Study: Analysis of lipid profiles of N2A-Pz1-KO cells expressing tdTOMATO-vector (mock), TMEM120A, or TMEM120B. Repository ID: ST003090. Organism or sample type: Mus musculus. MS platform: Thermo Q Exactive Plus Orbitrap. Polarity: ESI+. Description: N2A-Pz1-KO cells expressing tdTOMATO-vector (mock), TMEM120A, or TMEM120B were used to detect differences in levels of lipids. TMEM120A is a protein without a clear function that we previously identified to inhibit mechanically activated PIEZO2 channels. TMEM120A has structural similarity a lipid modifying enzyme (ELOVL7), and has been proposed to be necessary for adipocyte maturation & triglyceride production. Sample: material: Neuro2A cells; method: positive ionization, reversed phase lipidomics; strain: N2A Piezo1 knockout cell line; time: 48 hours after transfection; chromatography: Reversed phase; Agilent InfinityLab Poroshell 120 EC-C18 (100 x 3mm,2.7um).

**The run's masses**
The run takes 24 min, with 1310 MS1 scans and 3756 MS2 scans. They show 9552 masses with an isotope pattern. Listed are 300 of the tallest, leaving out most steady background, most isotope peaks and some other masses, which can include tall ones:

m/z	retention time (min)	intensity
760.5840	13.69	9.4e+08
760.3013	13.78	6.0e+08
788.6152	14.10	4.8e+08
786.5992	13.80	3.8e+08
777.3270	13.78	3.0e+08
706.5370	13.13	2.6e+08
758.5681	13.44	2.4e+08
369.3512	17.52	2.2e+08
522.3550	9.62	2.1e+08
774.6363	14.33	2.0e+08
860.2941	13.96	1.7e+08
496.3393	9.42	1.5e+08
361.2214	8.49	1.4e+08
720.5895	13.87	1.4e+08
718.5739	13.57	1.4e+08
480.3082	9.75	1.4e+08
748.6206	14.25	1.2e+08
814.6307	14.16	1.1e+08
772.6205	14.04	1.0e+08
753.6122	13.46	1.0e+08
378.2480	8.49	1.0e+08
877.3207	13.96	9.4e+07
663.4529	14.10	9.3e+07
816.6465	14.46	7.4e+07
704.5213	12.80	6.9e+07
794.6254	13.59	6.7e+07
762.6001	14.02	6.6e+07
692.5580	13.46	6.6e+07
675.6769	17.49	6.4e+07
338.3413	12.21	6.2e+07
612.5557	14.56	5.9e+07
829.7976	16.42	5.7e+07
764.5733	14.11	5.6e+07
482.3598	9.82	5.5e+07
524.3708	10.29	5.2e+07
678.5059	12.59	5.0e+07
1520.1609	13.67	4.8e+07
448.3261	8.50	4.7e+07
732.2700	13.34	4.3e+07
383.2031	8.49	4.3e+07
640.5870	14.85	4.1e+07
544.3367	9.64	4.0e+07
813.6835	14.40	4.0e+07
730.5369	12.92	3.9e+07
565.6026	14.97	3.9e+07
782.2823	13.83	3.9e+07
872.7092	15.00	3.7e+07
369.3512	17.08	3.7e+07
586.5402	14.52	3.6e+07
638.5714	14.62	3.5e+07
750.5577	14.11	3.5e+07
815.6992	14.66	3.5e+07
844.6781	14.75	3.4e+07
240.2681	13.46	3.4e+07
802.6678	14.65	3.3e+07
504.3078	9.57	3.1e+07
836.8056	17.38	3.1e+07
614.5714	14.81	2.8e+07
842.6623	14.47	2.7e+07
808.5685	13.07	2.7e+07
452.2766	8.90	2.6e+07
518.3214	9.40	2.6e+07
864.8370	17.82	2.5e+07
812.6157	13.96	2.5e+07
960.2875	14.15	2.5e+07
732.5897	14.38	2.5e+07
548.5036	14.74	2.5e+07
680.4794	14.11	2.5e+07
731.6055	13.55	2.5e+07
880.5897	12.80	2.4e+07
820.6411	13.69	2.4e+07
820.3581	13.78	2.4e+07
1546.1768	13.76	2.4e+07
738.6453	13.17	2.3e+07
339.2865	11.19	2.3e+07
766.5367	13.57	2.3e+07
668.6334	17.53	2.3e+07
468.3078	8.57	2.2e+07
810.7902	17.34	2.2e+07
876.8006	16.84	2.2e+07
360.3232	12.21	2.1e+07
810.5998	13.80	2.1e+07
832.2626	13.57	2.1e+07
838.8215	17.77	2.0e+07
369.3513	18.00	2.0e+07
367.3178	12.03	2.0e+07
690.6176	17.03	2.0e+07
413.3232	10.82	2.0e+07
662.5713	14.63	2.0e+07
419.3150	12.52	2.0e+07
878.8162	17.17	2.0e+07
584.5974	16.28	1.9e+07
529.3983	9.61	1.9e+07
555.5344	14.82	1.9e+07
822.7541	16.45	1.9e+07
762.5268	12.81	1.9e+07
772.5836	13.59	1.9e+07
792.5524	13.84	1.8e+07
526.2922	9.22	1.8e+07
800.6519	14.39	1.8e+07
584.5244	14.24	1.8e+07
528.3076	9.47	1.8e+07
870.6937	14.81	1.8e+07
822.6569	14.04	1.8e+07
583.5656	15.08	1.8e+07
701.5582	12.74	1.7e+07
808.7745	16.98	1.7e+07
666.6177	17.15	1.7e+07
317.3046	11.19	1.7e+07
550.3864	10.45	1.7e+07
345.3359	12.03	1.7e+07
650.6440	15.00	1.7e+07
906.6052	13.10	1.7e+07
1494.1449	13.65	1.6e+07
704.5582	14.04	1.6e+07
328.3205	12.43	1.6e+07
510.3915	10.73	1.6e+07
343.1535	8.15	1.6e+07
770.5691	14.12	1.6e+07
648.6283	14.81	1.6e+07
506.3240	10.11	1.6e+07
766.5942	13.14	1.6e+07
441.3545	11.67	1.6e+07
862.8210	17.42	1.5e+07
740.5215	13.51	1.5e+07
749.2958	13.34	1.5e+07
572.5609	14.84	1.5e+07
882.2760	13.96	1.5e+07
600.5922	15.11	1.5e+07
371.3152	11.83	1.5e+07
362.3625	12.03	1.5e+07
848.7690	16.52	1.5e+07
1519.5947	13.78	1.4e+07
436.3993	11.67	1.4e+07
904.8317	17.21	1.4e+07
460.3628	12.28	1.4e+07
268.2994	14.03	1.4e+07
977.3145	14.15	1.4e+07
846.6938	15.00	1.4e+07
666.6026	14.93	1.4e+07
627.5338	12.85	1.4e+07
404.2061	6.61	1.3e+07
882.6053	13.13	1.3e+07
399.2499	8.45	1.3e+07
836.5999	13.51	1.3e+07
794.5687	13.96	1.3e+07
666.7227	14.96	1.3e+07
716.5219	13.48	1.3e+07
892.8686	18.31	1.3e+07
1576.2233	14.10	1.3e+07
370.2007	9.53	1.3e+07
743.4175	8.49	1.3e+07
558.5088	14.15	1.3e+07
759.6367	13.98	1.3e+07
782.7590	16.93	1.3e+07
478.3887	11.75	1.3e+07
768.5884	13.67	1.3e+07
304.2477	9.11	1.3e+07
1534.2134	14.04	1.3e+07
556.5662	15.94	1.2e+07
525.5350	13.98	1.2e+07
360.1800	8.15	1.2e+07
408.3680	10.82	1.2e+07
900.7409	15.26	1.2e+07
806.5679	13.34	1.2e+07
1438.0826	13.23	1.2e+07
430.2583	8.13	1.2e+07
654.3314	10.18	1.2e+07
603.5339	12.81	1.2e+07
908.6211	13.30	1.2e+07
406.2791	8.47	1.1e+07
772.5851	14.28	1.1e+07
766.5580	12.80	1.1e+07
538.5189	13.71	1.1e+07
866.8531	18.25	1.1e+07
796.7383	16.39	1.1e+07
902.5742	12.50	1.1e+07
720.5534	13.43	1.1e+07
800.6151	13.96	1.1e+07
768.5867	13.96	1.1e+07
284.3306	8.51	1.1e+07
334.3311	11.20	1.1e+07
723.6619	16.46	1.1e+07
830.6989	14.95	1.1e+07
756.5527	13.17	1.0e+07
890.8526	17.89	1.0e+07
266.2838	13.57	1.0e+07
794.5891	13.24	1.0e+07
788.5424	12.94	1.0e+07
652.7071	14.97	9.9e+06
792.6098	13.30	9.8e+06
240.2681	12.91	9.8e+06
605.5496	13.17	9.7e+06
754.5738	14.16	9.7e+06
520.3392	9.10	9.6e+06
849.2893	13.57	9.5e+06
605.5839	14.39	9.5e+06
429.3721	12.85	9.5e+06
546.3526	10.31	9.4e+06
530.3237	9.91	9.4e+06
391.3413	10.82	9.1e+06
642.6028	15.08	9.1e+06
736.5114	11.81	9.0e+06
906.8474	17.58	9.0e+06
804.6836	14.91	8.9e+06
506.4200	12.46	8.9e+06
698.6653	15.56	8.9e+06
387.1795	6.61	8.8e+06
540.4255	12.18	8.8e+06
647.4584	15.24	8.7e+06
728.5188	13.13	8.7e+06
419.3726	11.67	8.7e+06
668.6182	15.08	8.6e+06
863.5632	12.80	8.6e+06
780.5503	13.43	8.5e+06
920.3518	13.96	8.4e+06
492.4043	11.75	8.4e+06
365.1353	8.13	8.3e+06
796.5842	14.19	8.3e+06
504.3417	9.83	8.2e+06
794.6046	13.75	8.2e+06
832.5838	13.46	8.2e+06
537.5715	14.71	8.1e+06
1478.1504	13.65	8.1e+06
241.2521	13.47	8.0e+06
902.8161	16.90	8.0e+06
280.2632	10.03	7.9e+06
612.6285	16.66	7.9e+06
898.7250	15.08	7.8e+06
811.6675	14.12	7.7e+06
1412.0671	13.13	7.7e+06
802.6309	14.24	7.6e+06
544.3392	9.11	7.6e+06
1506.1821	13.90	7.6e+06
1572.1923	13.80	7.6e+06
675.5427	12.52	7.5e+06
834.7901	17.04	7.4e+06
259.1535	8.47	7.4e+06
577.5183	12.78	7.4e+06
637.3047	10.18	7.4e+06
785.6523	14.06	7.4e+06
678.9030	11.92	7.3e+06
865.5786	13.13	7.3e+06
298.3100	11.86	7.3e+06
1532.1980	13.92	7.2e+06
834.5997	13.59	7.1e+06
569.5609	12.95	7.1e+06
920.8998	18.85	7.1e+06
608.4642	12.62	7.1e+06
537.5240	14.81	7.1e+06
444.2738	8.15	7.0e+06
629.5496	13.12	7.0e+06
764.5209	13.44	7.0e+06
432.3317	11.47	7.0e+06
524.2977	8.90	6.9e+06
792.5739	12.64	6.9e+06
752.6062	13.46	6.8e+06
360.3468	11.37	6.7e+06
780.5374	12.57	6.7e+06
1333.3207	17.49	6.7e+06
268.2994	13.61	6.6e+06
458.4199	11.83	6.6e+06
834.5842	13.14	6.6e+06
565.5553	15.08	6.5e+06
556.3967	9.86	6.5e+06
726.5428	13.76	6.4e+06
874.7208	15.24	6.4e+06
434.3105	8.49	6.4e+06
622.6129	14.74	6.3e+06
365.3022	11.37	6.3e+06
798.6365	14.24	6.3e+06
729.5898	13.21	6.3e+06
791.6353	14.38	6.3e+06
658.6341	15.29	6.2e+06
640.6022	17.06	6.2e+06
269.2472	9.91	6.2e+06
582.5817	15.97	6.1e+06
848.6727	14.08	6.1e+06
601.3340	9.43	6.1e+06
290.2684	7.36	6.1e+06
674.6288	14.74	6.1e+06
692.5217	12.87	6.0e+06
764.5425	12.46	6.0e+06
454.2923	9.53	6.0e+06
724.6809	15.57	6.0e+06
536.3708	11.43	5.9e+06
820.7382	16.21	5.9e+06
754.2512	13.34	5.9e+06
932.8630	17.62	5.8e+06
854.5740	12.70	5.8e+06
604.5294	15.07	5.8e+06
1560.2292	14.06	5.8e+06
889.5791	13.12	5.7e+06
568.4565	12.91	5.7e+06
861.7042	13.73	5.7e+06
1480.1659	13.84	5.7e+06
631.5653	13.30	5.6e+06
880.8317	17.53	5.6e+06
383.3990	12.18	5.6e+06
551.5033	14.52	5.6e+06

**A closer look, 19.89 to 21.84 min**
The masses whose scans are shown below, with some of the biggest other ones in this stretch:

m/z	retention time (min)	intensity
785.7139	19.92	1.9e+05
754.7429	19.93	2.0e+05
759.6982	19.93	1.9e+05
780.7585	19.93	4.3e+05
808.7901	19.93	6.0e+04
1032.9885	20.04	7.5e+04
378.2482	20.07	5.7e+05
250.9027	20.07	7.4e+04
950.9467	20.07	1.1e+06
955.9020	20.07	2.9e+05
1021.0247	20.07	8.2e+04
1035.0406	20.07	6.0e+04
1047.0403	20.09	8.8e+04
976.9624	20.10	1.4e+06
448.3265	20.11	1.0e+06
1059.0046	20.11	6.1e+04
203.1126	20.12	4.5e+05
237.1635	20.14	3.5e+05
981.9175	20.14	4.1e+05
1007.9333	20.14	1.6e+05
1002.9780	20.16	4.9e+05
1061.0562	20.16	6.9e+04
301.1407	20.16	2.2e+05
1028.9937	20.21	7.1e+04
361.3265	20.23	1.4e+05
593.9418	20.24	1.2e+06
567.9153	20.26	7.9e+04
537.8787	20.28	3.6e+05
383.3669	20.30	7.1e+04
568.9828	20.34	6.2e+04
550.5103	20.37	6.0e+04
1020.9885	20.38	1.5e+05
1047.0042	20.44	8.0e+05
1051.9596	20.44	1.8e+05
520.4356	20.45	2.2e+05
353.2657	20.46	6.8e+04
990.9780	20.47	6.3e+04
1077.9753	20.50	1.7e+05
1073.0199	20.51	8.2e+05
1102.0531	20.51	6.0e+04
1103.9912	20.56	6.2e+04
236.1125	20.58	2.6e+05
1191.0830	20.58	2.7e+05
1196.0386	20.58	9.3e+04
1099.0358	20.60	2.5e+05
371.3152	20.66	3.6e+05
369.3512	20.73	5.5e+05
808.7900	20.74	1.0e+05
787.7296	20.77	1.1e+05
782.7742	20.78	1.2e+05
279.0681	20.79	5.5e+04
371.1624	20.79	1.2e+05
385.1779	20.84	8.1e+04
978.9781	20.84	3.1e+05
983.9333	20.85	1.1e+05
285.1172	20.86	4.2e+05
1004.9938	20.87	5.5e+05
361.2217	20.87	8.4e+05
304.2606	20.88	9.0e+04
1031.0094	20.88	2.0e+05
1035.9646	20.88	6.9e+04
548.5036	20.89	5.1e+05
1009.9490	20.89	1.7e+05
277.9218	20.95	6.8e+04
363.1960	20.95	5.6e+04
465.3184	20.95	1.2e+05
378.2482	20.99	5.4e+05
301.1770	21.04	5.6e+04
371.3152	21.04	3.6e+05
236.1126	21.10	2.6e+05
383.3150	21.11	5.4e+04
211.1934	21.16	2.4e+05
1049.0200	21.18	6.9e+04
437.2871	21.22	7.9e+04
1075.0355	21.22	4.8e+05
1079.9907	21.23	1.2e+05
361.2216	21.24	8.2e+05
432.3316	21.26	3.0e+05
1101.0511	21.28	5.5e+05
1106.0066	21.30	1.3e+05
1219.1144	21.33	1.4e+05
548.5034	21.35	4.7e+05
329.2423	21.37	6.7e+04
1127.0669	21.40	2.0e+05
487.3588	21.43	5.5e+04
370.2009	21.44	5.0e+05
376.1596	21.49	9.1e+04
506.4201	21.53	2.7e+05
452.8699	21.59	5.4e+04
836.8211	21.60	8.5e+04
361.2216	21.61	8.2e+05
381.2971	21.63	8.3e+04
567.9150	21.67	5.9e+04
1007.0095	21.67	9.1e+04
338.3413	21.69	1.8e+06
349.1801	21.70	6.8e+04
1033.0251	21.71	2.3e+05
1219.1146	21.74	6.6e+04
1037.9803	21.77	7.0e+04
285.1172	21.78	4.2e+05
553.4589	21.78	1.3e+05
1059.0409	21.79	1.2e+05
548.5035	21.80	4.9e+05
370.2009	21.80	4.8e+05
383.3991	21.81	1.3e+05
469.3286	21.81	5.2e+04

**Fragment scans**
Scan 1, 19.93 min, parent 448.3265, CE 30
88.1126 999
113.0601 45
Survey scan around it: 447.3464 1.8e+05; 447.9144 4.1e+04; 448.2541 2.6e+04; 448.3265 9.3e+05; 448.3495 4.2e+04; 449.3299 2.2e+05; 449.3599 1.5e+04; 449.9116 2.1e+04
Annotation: Fragments with one fitting formula: 88.1126 C5H14N+. Candidate ion formulas, none certain: C23H46NO7+, score 0.87.

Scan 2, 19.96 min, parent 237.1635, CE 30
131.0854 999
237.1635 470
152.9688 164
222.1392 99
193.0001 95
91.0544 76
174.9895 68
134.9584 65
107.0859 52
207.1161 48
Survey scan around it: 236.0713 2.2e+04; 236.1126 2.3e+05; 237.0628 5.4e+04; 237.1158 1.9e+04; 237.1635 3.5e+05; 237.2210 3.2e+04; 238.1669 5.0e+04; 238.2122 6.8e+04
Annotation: Tentative composition C18H21+. Confidence 0.70.
Assigned peaks:
91.0544 = C7H7+ loss of C11H14
107.0859 = C8H11+ loss of C10H10
131.0854 = C10H11+ loss of C8H10
237.1635 = C18H21+ (precursor)
Chance of each structure for C18H22O [M+H-H2O]+:
1,1-bis(3,5-dimethylphenyl)ethanol, Cc1cc(C)cc(C(C)(O)c2cc(C)cc(C)c2)c1, p=0.21
1,1-bis(2,5-dimethylphenyl)ethanol, Cc1ccc(C)c(C(C)(O)c2cc(C)ccc2C)c1, p=0.04
1,1-bis(2,6-dimethylphenyl)ethanol, Cc1cccc(C)c1C(C)(O)c1c(C)cccc1C, p=0.04
other, p=0.71

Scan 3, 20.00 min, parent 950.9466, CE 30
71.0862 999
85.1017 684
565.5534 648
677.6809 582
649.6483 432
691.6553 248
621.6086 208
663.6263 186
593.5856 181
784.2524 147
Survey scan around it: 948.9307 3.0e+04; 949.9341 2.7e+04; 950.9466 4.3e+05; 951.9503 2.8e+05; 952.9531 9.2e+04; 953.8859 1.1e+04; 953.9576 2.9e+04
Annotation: Tentative composition C61H124NO5+. Confidence 0.56.
Assigned peaks:
71.0862 = C5H11+
85.1017 = C6H13+
677.6809 = C45H89O3+

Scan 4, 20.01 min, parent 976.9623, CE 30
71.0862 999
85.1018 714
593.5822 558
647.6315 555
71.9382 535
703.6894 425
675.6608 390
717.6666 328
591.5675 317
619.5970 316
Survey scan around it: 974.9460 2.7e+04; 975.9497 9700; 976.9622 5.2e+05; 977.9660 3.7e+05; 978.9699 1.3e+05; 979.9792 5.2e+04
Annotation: Fragments with one fitting formula: 85.1018 C6H13+, 71.0862 C5H11+.

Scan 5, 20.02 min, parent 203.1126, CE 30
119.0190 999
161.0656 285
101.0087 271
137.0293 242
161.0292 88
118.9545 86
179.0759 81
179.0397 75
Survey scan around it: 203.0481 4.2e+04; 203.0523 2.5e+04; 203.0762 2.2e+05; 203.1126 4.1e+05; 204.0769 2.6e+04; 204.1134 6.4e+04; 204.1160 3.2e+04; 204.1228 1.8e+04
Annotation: Probably not a sample metabolite as such: magnesium adduct ion, MgC8H19O4+. Confidence 0.80.

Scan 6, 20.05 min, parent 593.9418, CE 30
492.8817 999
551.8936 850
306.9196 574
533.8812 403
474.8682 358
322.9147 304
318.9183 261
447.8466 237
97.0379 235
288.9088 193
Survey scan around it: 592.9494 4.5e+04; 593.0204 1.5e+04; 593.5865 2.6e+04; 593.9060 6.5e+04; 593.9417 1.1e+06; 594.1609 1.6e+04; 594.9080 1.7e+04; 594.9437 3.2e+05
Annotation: Likely inorganic or metal-containing ion. Confidence 0.80.

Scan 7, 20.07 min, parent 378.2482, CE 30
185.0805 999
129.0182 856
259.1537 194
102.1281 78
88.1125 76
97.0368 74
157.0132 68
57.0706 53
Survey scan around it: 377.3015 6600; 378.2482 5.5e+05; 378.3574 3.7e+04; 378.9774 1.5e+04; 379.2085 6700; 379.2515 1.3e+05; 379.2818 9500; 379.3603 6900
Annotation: Likely Tributyl citrate, CCCCOC(=O)CC(O)(CC(=O)OCCCC)C(=O)OCCCC or a close isomer (C18H32O7, [M+NH4]+). Confidence 0.82.
Assigned peaks:
57.0706 = C4H9+
129.0182 = C5H5O4+
157.0132 = C6H5O5+
185.0805 = C9H13O4+
Chance of each structure for C18H32O7 [M+NH4]+:
Tributyl citrate, CCCCOC(=O)CC(O)(CC(=O)OCCCC)C(=O)OCCCC, p=0.40
tris(2-methylpropyl) 2-hydroxypropane-1,2,3-tricarboxylate, CC(C)COC(=O)CC(O)(CC(=O)OCC(C)C)C(=O)OCC(C)C, p=0.04
other, p=0.56

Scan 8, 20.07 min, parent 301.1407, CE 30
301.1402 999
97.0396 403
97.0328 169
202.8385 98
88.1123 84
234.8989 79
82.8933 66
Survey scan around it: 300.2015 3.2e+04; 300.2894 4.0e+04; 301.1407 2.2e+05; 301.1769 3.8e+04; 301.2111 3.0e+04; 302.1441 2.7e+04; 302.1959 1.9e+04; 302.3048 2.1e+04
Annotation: Ion formula C16H22NaO4+; adduct and structure open. This ion alone may not settle the call.

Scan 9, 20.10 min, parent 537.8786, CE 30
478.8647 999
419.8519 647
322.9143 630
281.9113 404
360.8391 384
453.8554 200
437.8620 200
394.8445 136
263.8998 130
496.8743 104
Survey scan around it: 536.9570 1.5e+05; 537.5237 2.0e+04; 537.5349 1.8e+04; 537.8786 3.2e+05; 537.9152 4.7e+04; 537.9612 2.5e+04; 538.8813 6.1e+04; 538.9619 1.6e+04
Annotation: Likely inorganic or metal-containing ion. Confidence 0.80.

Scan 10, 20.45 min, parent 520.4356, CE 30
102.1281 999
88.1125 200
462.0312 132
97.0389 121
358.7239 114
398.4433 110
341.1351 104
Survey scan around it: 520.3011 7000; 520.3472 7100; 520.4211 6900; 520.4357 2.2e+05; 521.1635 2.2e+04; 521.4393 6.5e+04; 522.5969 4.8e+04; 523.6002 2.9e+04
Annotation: Candidate ion formulas, none certain: C32H58NO4+, score 0.64. Under C32H58NO4+: fragment formulas: 102.1281 C6H16N+, 88.1125 C5H14N+.

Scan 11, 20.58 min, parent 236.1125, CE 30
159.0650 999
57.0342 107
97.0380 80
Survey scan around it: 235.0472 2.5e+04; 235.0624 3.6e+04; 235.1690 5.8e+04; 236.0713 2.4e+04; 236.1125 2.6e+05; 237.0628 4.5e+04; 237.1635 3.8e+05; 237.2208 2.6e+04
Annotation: Tentatively triacetin, CC(=O)OCC(COC(C)=O)OC(C)=O or a related isomer (C9H14O6, [M+NH4]+). Confidence 0.57.
Assigned peaks:
57.0342 = C3H5O+ loss of C6H13NO5
159.0650 = C7H11O4+ loss of C2H7NO2
Chance of each structure for C9H14O6 [M+NH4]+:
triacetin, CC(=O)OCC(COC(C)=O)OC(C)=O, p=0.44
other, p=0.56

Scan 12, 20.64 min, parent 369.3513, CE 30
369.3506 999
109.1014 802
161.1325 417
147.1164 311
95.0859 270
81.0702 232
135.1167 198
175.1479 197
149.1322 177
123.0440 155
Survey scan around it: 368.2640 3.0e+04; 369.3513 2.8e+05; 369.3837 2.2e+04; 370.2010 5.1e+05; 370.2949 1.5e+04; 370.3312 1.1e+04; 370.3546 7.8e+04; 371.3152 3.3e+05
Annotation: Ion formula C27H45+; adduct and structure open. Confidence 1.00. Likely class: Steroids and steroid derivatives.
Assigned peaks:
81.0702 = C6H9+
95.0859 = C7H11+
109.1014 = C8H13+
135.1167 = C10H15+
147.1164 = C11H15+
149.1322 = C11H17+
161.1325 = C12H17+
175.1479 = C13H19+ loss of C14H26
369.3506 = C27H45+ (precursor)
Chance of each structure:
Cholestan-3-One, CC(C)CCCC(C)C1CCC2C3CCC4CC(=O)CCC4(C)C3CCC12C as [M+H-H2O]+, p=0.18
5-beta-cholestan-3-beta,6-beta-diol, CC(C)CCCC(C)C1CCC2C3CC(O)C4CC(O)CCC4(C)C3CCC12C as [M+H-2H2O]+, p=0.07
5beta-cholestane-3alpha,7alpha-diol, CC(C)CCCC(C)C1CCC2C3C(O)CC4CC(O)CCC4(C)C3CCC12C as [M+H-2H2O]+, p=0.06
5alpha-Hydroxycholesterol, CC(C)CCCC(C)C1CCC2C3CCC4(O)CC(O)CCC4(C)C3CCC12C as [M+H-2H2O]+, p=0.06
CC(C)CCCC(C)C1CCC2C3CCC4CC(O)CC(O)C4(C)C3CCC12C as [M+H-2H2O]+, p=0.05
other, p=0.58

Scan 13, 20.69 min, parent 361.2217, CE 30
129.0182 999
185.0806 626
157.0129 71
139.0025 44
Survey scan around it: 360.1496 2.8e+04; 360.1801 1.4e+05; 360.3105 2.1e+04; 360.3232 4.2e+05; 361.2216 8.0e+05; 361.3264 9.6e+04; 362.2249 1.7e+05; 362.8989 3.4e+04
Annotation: Putatively Tributyl citrate (C18H32O7, [M+H]+): CCCCOC(=O)CC(O)(CC(=O)OCCCC)C(=O)OCCCC.
Assigned peaks:
129.0182 = C5H5O4+
157.0129 = C6H5O5+
185.0806 = C9H13O4+ loss of C9H20O3

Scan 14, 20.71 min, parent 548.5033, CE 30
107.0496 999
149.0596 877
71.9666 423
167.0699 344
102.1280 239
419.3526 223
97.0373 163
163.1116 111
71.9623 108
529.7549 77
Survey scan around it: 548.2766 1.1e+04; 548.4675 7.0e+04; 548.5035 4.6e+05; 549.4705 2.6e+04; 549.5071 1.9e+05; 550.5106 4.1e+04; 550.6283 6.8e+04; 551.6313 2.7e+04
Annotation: Ion formula C35H66NO3+; adduct and structure open. Confidence 0.99.
Assigned peaks:
107.0496 = C7H7O+
149.0596 = C9H9O2+
163.1116 = C11H15O+
167.0699 = C9H11O3+
419.3526 = C27H47O3+ loss of C8H19N

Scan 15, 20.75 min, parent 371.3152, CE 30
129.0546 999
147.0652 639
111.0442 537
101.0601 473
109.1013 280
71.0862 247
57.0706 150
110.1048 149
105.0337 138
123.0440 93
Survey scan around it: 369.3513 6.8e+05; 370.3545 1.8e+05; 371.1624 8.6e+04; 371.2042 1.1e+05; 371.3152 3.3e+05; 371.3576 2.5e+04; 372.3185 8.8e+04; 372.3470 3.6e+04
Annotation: Formula C22H42O4, ion [M+H]+. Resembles Di(2-ethylhexyl) adipate (C(CCC(=O)OCC(CC)CCCC)CC(=O)OCC(CC)CCCC) but not peak for peak; possibly an isomer.
Assigned peaks:
57.0706 = C4H9+
71.0862 = C5H11+
101.0601 = C5H9O2+
111.0442 = C6H7O2+
129.0546 = C6H9O3+
147.0652 = C6H11O4+

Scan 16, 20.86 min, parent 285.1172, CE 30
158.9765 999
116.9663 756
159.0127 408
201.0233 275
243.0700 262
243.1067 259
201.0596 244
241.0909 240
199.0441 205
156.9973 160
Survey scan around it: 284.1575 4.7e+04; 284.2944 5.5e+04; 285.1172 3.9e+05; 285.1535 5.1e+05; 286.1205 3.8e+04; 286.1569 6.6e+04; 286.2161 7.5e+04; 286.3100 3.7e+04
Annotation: No annotation. The spectrum may be mixed.

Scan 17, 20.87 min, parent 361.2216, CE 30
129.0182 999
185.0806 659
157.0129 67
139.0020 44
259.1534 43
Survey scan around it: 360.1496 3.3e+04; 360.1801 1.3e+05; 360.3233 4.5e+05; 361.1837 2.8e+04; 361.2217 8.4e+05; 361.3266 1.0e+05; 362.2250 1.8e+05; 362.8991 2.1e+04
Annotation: C18H32O7, seen as [M+H]+. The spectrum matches Tributyl citrate, CCCCOC(=O)CC(O)(CC(=O)OCCCC)C(=O)OCCCC (MSI level 2).
Assigned peaks:
129.0182 = C5H5O4+
157.0129 = C6H5O5+
185.0806 = C9H13O4+ loss of C9H20O3

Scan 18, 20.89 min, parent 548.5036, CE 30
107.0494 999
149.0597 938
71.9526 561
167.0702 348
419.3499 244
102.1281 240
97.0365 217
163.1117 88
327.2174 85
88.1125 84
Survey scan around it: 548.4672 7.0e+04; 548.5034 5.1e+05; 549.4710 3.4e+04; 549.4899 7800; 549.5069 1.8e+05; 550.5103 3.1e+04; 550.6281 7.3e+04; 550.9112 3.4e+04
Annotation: Ion formula C35H66NO3+; adduct and structure open. Confidence 0.99. Likely class: Fatty Acyls.
Assigned peaks:
107.0494 = C7H7O+
149.0597 = C9H9O2+
163.1117 = C11H15O+
167.0702 = C9H11O3+

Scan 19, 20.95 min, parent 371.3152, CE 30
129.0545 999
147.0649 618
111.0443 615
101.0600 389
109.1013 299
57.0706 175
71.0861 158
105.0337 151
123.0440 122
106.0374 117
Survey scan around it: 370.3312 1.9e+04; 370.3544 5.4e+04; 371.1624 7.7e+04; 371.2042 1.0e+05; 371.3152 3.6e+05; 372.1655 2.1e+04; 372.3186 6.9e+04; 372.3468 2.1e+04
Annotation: Di(2-ethylhexyl) adipate, CCCCC(CC)COC(=O)CCCCC(=O)OCC(CC)CCCC or a close isomer (C22H42O4, [M+H]+). Confidence 0.91. Likely class: Fatty Acyls.
Assigned peaks:
57.0706 = C4H9+
71.0861 = C5H11+
101.0600 = C5H9O2+
105.0337 = C7H5O+
109.1013 = C8H13+
111.0443 = C6H7O2+
123.0440 = C7H7O2+
129.0545 = C6H9O3+
147.0649 = C6H11O4+
Chance of each structure for C22H42O4 [M+H]+:
Di(2-ethylhexyl) adipate, CCCCC(CC)COC(=O)CCCCC(=O)OCC(CC)CCCC, p=0.43
other, p=0.57

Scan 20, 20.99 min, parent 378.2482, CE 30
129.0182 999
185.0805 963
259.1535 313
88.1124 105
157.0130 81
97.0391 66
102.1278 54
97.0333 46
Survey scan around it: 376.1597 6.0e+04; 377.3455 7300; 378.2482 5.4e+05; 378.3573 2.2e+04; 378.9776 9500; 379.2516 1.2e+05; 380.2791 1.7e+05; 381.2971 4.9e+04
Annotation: Ion formula C18H36NO7+; adduct and structure open. Confidence 0.92.
Assigned peaks:
129.0182 = C5H5O4+
157.0130 = C6H5O5+
185.0805 = C9H13O4+

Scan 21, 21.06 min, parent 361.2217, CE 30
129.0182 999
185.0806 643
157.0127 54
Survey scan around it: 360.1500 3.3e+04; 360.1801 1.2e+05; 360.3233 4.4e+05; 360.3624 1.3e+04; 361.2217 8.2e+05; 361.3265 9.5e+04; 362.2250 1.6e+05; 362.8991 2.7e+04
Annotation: [M+H]+ of Tributyl citrate (C18H32O7); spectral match. CCCCOC(=O)CC(O)(CC(=O)OCCCC)C(=O)OCCCC.
Assigned peaks:
129.0182 = C5H5O4+
157.0127 = C6H5O5+
185.0806 = C9H13O4+ loss of C9H20O3

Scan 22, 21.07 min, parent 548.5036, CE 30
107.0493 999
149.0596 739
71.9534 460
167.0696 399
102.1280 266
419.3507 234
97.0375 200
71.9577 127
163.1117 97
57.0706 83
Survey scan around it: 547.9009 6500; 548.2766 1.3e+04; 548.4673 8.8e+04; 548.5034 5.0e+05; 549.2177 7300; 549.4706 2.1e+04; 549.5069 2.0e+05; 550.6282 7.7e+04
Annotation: Tentative composition C35H66NO3+. The call may need more than this one scan. Confidence 0.67.
Assigned peaks:
57.0706 = C4H9+
107.0493 = C7H7O+
149.0596 = C9H9O2+
163.1117 = C11H15O+

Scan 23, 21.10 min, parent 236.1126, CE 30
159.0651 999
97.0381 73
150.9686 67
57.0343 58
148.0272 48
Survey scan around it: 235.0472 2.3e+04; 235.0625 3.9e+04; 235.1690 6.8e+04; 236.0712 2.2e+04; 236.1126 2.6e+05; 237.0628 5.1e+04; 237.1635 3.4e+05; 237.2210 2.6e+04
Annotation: Tentatively triacetin, CC(=O)OCC(COC(C)=O)OC(C)=O or a related isomer (C9H14O6, [M+NH4]+). Confidence 0.54.
Assigned peaks:
57.0343 = C3H5O+ loss of C6H13NO5
159.0651 = C7H11O4+ loss of C2H7NO2
Chance of each structure for C9H14O6 [M+NH4]+:
triacetin, CC(=O)OCC(COC(C)=O)OC(C)=O, p=0.38
other, p=0.62

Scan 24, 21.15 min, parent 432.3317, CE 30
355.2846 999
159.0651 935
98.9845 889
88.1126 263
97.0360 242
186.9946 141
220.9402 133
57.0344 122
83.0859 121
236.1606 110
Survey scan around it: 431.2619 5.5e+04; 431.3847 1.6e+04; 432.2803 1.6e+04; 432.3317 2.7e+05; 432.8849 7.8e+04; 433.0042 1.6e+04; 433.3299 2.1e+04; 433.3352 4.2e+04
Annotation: Ion formula C23H46NO6+; adduct and structure open. Confidence 0.94. Likely class: Glycerolipids.
Assigned peaks:
57.0344 = C3H5O+
83.0859 = C6H11+
159.0651 = C7H11O4+
355.2846 = C21H39O4+ loss of C2H7NO2

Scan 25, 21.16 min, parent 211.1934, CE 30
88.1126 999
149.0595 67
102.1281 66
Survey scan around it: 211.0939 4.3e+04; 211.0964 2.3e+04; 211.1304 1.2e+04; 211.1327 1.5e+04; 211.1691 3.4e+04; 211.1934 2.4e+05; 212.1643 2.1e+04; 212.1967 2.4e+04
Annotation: Fragments with one fitting formula: 102.1281 C6H16N+, 88.1126 C5H14N+.

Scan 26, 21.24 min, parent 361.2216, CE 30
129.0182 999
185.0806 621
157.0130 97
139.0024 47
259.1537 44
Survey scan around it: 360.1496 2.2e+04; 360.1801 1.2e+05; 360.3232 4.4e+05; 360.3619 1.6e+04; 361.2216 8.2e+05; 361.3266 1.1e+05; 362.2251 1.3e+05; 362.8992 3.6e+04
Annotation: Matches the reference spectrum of Tributyl citrate. Formula C18H32O7, ion [M+H]+, structure CCCCOC(=O)CC(O)(CC(=O)OCCCC)C(=O)OCCCC.
Assigned peaks:
129.0182 = C5H5O4+
157.0130 = C6H5O5+
185.0806 = C9H13O4+ loss of C9H20O3

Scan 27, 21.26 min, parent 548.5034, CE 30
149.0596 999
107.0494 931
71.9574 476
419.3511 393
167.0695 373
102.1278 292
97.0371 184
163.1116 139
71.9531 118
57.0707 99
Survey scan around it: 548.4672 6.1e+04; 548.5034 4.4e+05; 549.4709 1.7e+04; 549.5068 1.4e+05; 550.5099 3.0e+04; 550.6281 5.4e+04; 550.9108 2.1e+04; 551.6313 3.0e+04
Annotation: Ion formula C35H66NO3+; adduct and structure open. Confidence 0.99.
Assigned peaks:
57.0707 = C4H9+
107.0494 = C7H7O+
149.0596 = C9H9O2+
163.1116 = C11H15O+

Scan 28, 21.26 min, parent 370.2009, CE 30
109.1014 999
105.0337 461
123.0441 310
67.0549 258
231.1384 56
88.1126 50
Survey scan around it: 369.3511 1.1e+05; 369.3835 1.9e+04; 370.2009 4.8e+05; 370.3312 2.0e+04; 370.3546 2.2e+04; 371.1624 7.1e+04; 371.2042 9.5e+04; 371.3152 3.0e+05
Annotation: Ion formula C22H28NO4+; adduct and structure open. Confidence 1.00.
Assigned peaks:
67.0549 = C5H7+
105.0337 = C7H5O+
109.1014 = C8H13+
123.0441 = C7H7O2+
231.1384 = C15H19O2+ loss of C7H9NO2

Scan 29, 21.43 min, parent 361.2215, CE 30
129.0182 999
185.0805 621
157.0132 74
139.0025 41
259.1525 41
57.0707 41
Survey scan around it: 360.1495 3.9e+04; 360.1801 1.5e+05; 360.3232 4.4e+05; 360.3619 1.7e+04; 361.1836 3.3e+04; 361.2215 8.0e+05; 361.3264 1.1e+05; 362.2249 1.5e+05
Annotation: Putatively Tributyl citrate (C18H32O7, [M+H]+): C(CCC)OC(=O)CC(O)(CC(=O)OCCCC)C(=O)OCCCC.
Assigned peaks:
57.0707 = C4H9+ (piece *CCCC)
129.0182 = C5H5O4+
157.0132 = C6H5O5+
185.0805 = C9H13O4+ loss of C9H20O3

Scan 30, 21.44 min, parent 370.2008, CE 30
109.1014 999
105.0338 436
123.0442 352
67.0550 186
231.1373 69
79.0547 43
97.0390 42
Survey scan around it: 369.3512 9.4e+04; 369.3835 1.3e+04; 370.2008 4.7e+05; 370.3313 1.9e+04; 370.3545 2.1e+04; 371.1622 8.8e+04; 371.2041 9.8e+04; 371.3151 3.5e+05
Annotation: Ion formula C22H28NO4+; adduct and structure open. Confidence 1.00.
Assigned peaks:
67.0550 = C5H7+
79.0547 = C6H7+
105.0338 = C7H5O+
109.1014 = C8H13+
123.0442 = C7H7O2+

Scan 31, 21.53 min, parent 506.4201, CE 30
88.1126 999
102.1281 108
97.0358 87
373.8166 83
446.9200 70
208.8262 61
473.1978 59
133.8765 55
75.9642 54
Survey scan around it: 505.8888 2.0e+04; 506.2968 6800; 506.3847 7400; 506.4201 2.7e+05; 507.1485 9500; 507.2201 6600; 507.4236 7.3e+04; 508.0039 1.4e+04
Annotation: Candidate ion formulas, none certain: C31H56NO4+, score 0.83. Under C31H56NO4+: assigned ions: 102.1281 C6H16N+, 88.1126 C5H14N+.

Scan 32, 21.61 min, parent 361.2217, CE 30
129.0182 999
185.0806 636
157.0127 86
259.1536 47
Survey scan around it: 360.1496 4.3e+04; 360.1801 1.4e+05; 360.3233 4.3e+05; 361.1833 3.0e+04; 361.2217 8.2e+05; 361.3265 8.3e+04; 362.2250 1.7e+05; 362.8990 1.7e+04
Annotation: Level 2: Tributyl citrate | C18H32O7 | [M+H]+ | CCCCOC(=O)CC(O)(CC(=O)OCCCC)C(=O)OCCCC.
Assigned peaks:
129.0182 = C5H5O4+
157.0127 = C6H5O5+
185.0806 = C9H13O4+ loss of C9H20O3

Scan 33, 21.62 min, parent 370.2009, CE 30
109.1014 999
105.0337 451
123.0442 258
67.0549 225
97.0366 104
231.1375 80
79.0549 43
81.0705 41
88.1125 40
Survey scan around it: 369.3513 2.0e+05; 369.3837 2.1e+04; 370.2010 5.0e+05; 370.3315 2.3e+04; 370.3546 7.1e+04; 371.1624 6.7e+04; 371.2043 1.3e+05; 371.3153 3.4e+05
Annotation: Ion formula C22H28NO4+; adduct and structure open. Confidence 1.00. Likely class: Benzene and substituted derivatives.
Assigned peaks:
67.0549 = C5H7+
79.0549 = C6H7+
81.0705 = C6H9+
105.0337 = C7H5O+
109.1014 = C8H13+
123.0442 = C7H7O2+

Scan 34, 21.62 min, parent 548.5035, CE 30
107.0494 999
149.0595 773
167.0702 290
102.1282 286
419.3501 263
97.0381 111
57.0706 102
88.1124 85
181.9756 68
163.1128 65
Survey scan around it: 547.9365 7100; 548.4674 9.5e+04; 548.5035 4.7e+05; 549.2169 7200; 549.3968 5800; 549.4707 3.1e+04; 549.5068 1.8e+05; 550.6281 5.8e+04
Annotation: Ion formula C35H66NO3+; adduct and structure open. Confidence 0.99.
Assigned peaks:
57.0706 = C4H9+
107.0494 = C7H7O+
149.0595 = C9H9O2+
163.1128 = C11H15O+
167.0702 = C9H11O3+

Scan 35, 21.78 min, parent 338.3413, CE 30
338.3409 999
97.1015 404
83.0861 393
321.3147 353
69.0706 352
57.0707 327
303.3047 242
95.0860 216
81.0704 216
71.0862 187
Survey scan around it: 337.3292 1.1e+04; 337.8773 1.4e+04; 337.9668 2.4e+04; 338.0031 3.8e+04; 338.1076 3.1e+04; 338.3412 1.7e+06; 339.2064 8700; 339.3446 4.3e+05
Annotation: Ion C22H44NO+, likely [M+H]+ of C22H43NO; structure open. Confidence 0.95.
Assigned peaks:
57.0707 = C4H9+
69.0706 = C5H9+
71.0862 = C5H11+
81.0704 = C6H9+
83.0861 = C6H11+
95.0860 = C7H11+
97.1015 = C7H13+
303.3047 = C22H39+ loss of H2O + NH3
338.3409 = C22H44NO+ (precursor)

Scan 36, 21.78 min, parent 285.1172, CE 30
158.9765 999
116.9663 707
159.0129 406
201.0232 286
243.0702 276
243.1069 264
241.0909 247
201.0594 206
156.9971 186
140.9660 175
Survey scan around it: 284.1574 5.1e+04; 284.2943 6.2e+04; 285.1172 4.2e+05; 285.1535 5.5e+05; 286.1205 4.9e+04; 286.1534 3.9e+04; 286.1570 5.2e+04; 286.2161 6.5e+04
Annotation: Unassigned. The spectrum may be mixed.

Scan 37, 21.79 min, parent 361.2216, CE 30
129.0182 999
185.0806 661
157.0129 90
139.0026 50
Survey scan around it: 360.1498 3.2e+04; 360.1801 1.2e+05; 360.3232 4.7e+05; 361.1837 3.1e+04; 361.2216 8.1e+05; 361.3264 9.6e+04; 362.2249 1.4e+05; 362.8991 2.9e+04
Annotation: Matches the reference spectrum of Tributyl citrate. Formula C18H32O7, ion [M+H]+, structure CCCCOC(=O)CC(O)(CC(=O)OCCCC)C(=O)OCCCC.
Assigned peaks:
129.0182 = C5H5O4+
157.0129 = C6H5O5+
185.0806 = C9H13O4+ loss of C9H20O3

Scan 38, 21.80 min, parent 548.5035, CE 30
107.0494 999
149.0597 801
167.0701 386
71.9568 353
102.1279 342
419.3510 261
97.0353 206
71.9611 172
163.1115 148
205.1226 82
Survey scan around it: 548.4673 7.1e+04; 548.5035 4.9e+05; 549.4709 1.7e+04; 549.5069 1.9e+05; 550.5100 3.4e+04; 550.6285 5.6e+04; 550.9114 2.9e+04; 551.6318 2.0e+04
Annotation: Ion formula C35H66NO3+; adduct and structure open. Confidence 0.99.
Assigned peaks:
107.0494 = C7H7O+
149.0597 = C9H9O2+
163.1115 = C11H15O+
167.0701 = C9H11O3+
205.1226 = C13H17O2+

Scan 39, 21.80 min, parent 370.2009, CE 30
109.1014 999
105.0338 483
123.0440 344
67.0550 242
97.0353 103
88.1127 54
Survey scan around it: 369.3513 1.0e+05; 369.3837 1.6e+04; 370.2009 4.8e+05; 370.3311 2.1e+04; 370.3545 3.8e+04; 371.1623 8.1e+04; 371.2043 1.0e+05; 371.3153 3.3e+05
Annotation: Ion formula C22H28NO4+; adduct and structure open. Confidence 1.00.
Assigned peaks:
67.0550 = C5H7+
105.0338 = C7H5O+
109.1014 = C8H13+
123.0440 = C7H7O2+

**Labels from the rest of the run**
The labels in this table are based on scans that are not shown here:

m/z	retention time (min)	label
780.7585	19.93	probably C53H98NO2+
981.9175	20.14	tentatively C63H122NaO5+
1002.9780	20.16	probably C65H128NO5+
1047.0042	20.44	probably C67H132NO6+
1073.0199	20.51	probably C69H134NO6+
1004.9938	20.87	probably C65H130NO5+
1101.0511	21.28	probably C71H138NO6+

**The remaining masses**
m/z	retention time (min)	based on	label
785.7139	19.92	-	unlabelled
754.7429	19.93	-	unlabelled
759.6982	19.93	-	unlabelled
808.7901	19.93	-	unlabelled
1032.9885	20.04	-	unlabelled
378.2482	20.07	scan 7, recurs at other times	likely Tributyl citrate or an isomer, C18H32O7 [M+NH4]+, usually a lab contaminant (perhaps background, or a peak's tail)
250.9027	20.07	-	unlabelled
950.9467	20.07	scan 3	tentatively C61H124NO5+
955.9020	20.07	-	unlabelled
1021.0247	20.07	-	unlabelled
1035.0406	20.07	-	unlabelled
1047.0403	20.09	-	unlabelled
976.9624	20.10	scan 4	unlabelled
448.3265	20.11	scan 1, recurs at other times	unlabelled (perhaps background, or a peak's tail)
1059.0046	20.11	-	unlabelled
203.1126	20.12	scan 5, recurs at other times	probably a magnesium adduct ion (perhaps background, or a peak's tail)
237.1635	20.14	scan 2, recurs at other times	tentatively C18H21+ (perhaps background, or a peak's tail)
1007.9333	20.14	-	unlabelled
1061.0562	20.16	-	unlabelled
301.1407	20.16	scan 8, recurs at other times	probably C16H22NaO4+ (perhaps background, or a peak's tail)
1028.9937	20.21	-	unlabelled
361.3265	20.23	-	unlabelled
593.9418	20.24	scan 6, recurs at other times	probably an inorganic or metal-containing ion (perhaps background, or a peak's tail)
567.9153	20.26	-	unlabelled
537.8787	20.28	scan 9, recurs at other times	probably an inorganic or metal-containing ion (perhaps background, or a peak's tail)
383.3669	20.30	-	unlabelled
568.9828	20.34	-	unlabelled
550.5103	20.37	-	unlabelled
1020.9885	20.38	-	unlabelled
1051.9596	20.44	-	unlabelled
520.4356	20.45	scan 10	unlabelled
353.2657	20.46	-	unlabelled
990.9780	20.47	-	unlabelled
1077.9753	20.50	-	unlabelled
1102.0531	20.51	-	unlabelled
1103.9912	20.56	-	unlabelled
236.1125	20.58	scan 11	tentatively triacetin or an isomer, C9H14O6 [M+NH4]+
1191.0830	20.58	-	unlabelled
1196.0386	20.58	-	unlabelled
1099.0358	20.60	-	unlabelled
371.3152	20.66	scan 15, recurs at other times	tentatively Di(2-ethylhexyl) adipate or an isomer, C22H42O4 [M+H]+, usually a lab contaminant (perhaps background, or a peak's tail)
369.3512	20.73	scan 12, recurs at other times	C27H45+ (perhaps background, or a peak's tail)
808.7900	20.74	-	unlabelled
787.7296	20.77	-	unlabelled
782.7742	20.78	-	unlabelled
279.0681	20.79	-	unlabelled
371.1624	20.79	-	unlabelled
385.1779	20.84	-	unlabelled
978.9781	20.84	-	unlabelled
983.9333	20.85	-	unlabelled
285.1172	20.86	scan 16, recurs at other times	unlabelled (perhaps background, or a peak's tail)
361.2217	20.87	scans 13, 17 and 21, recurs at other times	putatively Tributyl citrate, C18H32O7 [M+H]+, usually a lab contaminant (perhaps background, or a peak's tail)
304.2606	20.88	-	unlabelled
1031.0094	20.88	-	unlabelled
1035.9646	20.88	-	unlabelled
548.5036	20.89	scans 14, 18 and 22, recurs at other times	C35H66NO3+ (perhaps background, or a peak's tail)
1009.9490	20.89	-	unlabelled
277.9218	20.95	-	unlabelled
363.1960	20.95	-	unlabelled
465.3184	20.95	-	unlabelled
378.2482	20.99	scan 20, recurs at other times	C18H36NO7+ (perhaps background, or a peak's tail)
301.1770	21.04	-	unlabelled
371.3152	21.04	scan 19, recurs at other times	Di(2-ethylhexyl) adipate or an isomer, C22H42O4 [M+H]+, usually a lab contaminant (perhaps background, or a peak's tail)
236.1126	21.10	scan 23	tentatively triacetin or an isomer, C9H14O6 [M+NH4]+
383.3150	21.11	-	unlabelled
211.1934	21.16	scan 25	unlabelled
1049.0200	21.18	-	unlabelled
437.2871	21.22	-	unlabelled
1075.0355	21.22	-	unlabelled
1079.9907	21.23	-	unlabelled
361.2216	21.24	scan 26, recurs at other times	putatively Tributyl citrate, C18H32O7 [M+H]+, usually a lab contaminant (perhaps background, or a peak's tail)
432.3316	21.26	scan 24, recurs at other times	C23H46NO6+ (perhaps background, or a peak's tail)
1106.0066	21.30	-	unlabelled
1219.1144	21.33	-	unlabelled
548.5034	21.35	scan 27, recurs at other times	C35H66NO3+ (perhaps background, or a peak's tail)
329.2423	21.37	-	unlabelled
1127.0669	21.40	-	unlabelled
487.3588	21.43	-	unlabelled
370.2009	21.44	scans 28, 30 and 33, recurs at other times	C22H28NO4+ (perhaps background, or a peak's tail)
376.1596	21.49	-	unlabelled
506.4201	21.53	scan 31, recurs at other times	unlabelled (perhaps background, or a peak's tail)
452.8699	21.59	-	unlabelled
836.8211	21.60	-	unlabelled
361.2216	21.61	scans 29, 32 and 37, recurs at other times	putatively Tributyl citrate, C18H32O7 [M+H]+, usually a lab contaminant (perhaps background, or a peak's tail)
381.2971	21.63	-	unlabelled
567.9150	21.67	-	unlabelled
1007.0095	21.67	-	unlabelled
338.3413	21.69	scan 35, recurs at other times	probably C22H43NO [M+H]+ (perhaps background, or a peak's tail)
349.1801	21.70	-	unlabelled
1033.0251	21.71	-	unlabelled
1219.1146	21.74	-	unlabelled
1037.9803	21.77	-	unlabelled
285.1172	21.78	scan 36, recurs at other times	unlabelled (perhaps background, or a peak's tail)
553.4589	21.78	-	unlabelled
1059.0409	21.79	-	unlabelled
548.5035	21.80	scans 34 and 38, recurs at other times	C35H66NO3+ (perhaps background, or a peak's tail)
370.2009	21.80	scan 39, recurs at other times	C22H28NO4+ (perhaps background, or a peak's tail)
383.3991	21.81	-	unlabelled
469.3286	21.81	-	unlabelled